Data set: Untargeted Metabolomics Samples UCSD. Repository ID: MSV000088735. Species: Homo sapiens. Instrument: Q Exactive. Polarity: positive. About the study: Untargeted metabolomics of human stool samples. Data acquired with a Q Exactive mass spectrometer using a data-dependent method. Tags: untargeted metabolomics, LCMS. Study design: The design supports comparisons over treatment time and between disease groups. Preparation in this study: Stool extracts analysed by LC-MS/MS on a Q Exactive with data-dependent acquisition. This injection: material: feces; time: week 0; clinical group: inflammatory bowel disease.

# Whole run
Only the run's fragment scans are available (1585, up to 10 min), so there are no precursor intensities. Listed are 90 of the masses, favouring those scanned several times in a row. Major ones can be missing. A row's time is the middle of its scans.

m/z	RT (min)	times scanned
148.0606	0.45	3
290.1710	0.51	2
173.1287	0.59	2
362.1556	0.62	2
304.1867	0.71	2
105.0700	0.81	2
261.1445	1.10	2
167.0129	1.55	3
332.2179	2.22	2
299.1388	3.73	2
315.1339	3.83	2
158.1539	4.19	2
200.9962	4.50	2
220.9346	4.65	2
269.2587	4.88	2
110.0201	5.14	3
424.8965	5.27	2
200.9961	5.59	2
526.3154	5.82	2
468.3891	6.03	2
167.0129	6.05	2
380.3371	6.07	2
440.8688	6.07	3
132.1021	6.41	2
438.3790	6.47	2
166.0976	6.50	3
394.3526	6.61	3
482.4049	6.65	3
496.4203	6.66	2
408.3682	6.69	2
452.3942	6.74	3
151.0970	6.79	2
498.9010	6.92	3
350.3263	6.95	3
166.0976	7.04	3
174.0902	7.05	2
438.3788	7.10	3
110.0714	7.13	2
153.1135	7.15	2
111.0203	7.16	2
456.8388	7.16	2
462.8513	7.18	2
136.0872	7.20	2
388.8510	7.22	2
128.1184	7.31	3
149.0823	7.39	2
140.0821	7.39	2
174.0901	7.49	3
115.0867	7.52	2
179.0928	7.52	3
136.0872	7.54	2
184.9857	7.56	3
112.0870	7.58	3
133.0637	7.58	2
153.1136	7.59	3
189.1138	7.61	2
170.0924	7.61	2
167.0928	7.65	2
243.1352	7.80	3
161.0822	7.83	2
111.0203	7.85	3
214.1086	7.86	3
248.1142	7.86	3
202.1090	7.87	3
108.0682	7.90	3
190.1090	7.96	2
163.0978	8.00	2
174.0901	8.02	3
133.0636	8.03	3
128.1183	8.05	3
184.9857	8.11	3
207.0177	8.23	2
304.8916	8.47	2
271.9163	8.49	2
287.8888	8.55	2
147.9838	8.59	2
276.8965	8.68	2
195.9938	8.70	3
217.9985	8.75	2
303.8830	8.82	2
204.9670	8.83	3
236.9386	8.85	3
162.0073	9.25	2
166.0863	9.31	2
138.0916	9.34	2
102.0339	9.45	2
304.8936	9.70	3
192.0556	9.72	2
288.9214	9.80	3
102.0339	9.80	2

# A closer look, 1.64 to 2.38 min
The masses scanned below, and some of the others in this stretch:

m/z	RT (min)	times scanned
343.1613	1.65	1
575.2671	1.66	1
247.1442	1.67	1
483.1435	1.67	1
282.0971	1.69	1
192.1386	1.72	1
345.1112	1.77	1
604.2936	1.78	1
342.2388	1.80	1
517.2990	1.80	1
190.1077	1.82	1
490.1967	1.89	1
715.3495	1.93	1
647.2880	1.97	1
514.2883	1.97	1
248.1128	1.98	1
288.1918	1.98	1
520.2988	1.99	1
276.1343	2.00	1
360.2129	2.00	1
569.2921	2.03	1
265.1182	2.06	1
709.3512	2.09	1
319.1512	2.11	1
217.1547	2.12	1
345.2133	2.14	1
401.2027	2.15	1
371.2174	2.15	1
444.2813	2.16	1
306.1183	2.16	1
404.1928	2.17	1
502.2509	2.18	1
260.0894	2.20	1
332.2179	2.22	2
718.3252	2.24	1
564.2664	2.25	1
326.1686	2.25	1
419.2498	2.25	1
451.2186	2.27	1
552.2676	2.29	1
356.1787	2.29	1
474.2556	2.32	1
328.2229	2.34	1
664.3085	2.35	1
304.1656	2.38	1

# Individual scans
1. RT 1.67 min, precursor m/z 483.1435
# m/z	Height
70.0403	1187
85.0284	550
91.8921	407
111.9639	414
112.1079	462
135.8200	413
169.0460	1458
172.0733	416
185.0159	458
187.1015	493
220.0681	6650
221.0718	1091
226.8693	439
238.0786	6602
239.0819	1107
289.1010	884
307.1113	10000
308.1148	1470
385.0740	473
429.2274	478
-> Precursor loses C6H8O6 to 307.1113. Tentatively O=C(O)C1OC(OC(Cn2cncn2)(Cn2cncn2)c2ccc(F)cc2F)C(O)C(O)C1O or a related isomer (C19H20F2N6O7, [M+H]+). Estimated probability 0.68. Likely class: Organooxygen compounds.

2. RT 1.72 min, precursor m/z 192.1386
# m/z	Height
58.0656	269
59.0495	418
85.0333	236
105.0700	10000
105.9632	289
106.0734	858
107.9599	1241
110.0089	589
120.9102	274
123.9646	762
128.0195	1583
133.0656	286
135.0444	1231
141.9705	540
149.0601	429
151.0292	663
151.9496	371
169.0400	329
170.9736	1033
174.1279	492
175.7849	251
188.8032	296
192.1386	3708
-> Best ion formula, uncertain: C12H18NO+. This spectrum alone may not be enough to confirm it. Estimated probability 0.72.

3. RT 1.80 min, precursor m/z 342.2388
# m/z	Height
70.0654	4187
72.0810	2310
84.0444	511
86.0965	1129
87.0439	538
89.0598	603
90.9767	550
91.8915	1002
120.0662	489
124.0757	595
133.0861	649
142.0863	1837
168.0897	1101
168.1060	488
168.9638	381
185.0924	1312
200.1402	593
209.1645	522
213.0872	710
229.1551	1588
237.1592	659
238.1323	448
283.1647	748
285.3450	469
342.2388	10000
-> Precursor loses C3H9N to 283.1647. Tentatively diprotin A, CCC(C)C(N)C(=O)N1CCCC1C(=O)NC(C(=O)O)C(C)CC or a related isomer (C17H31N3O4, [M+H]+). Estimated probability 0.58.

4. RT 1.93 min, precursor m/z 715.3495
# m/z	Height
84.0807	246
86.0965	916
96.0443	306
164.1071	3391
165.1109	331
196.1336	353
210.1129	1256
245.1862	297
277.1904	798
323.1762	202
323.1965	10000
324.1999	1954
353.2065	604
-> By mass alone: 164.1071 C10H14NO+, 86.0965 C5H12N+. Formula: undetermined. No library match.

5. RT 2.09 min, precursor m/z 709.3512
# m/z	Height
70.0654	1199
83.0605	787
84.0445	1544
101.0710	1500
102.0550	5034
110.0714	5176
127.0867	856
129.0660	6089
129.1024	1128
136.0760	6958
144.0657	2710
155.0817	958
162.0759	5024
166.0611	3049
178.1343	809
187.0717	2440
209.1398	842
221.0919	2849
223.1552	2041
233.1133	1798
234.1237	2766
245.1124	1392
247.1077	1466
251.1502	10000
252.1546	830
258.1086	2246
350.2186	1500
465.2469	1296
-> By mass alone: 144.0657 C6H10NO3+, 136.0760 C8H10NO+, 129.0660 C5H9N2O2+, 110.0714 C5H8N3+, 102.0550 C4H8NO2+. Often a marker: 136.0760 (tyrosine immonium), 110.0714 (histidine immonium); isomers are possible. Formula: undetermined. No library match.

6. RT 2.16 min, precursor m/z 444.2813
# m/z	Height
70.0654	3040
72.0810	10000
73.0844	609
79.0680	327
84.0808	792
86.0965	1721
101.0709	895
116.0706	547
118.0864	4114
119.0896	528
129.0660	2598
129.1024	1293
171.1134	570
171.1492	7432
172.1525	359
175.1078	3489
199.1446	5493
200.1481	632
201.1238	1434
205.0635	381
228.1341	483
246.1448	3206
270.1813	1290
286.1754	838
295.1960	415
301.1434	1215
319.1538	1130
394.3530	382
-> Ion C20H38N5O6+, likely [M+H]+ of C20H37N5O6; structure open. Estimated probability 0.98. Likely class: Polypeptides.
Possible structures for C20H37N5O6 [M+H]+ (probability): CC(NC(=O)C(NC(=O)C(N)C(C)C)C(C)C)C(=O)NCC(=O)NC(C(=O)O)C(C)C (in silico): 21% | something else: 79%

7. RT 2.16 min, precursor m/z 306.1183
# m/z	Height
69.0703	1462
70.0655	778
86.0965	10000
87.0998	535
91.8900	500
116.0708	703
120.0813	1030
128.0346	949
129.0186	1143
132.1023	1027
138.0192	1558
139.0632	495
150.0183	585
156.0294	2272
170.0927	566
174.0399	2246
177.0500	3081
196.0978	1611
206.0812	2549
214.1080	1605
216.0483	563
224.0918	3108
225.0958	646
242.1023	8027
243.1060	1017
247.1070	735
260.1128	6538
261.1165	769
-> The ion is C12H20NO8+. Estimated probability 1.00. Likely class: Carboxylic acids and derivatives.

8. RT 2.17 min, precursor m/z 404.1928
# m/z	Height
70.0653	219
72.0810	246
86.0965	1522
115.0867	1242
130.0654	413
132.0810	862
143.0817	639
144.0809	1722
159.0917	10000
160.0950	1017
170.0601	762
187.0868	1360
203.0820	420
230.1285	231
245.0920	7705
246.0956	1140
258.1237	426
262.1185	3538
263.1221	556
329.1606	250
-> Ion C19H26N5O5+, likely [M+H]+ of C19H25N5O5; structure open. Estimated probability 0.99. Likely class: Polypeptides.
Possible structures for C19H25N5O5 [M+H]+ (probability): CC(N)C(=O)NC(C)C(=O)NC(Cc1c[nH]c2ccccc12)C(=O)NCC(=O)O (in silico): 22% | something else: 78%

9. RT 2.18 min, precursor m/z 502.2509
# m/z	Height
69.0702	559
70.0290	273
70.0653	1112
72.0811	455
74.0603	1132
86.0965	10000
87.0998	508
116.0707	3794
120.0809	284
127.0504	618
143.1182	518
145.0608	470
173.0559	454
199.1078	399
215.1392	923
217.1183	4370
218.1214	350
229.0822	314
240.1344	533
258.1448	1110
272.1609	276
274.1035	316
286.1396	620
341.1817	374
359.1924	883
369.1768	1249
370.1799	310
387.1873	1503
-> Ion C21H36N5O9+, likely [M+H]+ of C21H35N5O9; structure open. Estimated probability 0.98. Likely class: Polypeptides.

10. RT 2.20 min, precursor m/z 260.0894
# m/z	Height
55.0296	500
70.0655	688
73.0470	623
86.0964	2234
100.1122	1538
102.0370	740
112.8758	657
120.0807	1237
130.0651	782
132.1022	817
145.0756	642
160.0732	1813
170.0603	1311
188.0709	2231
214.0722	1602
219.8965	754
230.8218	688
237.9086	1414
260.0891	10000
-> Ion C12H15NNaO4+, likely [M+Na]+ of C12H15NO4; structure open. Another ion of the same compound would help confirm this. Estimated probability 0.90.

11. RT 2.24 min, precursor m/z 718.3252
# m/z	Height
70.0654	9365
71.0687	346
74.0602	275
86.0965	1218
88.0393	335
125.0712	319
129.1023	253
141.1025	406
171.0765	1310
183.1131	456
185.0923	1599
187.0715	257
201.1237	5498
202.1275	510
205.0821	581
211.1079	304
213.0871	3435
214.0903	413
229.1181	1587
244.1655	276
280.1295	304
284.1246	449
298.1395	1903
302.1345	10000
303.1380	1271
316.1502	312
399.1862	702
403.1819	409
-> Ion C29H48N7O14+, likely [M+H]+ of C29H47N7O14; structure open. Estimated probability 0.99. Likely class: Polypeptides.
Possible structures for C29H47N7O14 [M+H]+ (probability): CC(C)CC(NC(=O)C(N)CC(=O)O)C(=O)NC(CO)C(=O)NC(C(=O)N1CCCC1C(=O)NC(CC(=O)O)C(=O)NC(C)C(=O)O)C(C)O (in silico): 14% | something else: 86%

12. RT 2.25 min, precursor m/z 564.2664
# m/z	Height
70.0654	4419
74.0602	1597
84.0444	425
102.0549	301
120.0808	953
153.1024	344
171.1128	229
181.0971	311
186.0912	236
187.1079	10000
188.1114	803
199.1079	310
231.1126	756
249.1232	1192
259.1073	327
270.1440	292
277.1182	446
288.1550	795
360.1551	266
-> The ion is C26H38N5O9+. Estimated probability 1.00. Likely class: Polypeptides.

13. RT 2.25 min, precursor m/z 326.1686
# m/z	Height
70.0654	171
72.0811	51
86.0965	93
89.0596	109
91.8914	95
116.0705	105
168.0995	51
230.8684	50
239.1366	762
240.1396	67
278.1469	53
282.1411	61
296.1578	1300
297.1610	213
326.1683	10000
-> Ion C13H25N3NaO5+, likely [M+Na]+ of C13H25N3O5; structure open. Estimated probability 0.93.

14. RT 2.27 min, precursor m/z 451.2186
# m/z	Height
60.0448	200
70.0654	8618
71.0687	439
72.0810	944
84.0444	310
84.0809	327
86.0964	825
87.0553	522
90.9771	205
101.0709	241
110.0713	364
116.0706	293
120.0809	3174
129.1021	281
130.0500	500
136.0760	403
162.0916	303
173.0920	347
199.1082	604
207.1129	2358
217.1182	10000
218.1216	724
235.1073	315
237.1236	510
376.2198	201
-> The ion is C21H31N4O7+. Estimated probability 0.99. Likely class: Polypeptides.

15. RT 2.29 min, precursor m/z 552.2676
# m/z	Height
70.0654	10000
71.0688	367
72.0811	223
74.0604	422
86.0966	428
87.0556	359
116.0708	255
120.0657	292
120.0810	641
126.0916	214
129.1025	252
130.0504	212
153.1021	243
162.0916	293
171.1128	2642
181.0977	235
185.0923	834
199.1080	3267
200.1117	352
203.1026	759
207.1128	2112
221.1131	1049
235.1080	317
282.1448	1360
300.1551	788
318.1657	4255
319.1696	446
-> Ion C25H38N5O9+, likely [M+H]+ of C25H37N5O9; structure open. Estimated probability 0.96. Likely class: Polypeptides.
Possible structures for C25H37N5O9 [M+H]+ (probability): CC(O)C(NC(=O)C(NC(=O)C1CCCN1C(=O)C(Cc1ccccc1)NC(=O)C(N)CO)C(C)O)C(=O)O (in silico): 20% | something else: 80%

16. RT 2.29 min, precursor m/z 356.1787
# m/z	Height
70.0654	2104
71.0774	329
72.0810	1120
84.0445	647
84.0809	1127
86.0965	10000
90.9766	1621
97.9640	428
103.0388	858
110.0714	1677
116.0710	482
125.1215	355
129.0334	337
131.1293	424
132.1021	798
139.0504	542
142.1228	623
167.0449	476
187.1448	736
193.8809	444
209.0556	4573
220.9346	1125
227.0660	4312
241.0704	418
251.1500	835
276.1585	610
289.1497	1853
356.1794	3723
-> Ion C14H27N3NaO6+, likely [M+Na]+ of C14H27N3O6; structure open. Another ion of the same compound would help confirm this. Estimated probability 0.84.

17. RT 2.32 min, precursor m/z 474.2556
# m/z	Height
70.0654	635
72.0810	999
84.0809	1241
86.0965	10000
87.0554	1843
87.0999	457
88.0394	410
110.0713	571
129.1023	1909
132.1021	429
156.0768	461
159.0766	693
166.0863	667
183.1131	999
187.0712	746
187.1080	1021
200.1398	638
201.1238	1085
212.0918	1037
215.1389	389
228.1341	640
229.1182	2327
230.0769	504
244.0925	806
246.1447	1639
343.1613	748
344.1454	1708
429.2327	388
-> Ion C20H36N5O8+, likely [M+H]+ of C20H35N5O8; structure open. Estimated probability 0.96.

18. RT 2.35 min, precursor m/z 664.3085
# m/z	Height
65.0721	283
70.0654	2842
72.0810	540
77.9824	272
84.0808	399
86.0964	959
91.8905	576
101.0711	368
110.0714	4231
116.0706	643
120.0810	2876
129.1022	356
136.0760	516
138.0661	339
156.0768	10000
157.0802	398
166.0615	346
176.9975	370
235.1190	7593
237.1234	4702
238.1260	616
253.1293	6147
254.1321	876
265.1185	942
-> The ion is C33H42N7O8+. Estimated probability 0.98. Likely class: Polypeptides.

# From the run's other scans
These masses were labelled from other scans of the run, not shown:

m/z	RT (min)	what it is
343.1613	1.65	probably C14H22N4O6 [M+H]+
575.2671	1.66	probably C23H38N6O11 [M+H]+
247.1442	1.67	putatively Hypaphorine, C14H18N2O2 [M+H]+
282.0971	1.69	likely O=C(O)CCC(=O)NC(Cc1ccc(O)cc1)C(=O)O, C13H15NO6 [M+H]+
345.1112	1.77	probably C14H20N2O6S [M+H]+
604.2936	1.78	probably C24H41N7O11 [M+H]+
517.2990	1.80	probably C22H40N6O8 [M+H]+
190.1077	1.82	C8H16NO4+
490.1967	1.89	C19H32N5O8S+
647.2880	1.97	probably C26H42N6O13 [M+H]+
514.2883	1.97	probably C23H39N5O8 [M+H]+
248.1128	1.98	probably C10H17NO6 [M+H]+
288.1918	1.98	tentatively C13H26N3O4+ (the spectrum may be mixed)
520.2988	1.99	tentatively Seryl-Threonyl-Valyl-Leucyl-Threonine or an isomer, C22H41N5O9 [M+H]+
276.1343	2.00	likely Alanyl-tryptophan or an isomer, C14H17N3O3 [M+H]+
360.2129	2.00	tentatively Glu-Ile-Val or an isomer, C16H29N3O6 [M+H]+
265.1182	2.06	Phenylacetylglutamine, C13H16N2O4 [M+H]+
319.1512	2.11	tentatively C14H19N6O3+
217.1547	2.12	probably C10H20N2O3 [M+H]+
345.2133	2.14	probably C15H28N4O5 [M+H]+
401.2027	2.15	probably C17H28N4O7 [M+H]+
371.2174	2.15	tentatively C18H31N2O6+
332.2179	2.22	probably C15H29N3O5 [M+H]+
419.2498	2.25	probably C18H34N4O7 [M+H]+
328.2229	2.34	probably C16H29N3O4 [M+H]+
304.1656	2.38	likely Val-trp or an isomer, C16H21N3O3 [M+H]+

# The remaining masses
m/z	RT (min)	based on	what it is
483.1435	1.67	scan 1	tentatively O=C(O)C1OC(OC(Cn2cncn2)(Cn2cncn2)c2ccc(F)cc2F)C(O)C(O)C1O or an isomer, C19H20F2N6O7 [M+H]+
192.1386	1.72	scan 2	tentatively C12H18NO+
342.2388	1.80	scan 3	tentatively diprotin A or an isomer, C17H31N3O4 [M+H]+
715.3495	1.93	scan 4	no label
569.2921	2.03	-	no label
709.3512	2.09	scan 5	no label
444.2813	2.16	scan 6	probably C20H37N5O6 [M+H]+
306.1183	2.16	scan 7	C12H20NO8+
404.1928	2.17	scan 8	probably C19H25N5O5 [M+H]+
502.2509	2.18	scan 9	probably C21H35N5O9 [M+H]+
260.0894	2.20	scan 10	probably C12H15NO4 [M+Na]+
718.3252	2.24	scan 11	probably C29H47N7O14 [M+H]+
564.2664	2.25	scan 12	C26H38N5O9+
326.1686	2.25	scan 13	probably C13H25N3O5 [M+Na]+
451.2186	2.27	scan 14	C21H31N4O7+
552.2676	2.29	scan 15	probably C25H37N5O9 [M+H]+
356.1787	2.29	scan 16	probably C14H27N3O6 [M+Na]+
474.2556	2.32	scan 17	probably C20H35N5O8 [M+H]+
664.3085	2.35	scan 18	C33H42N7O8+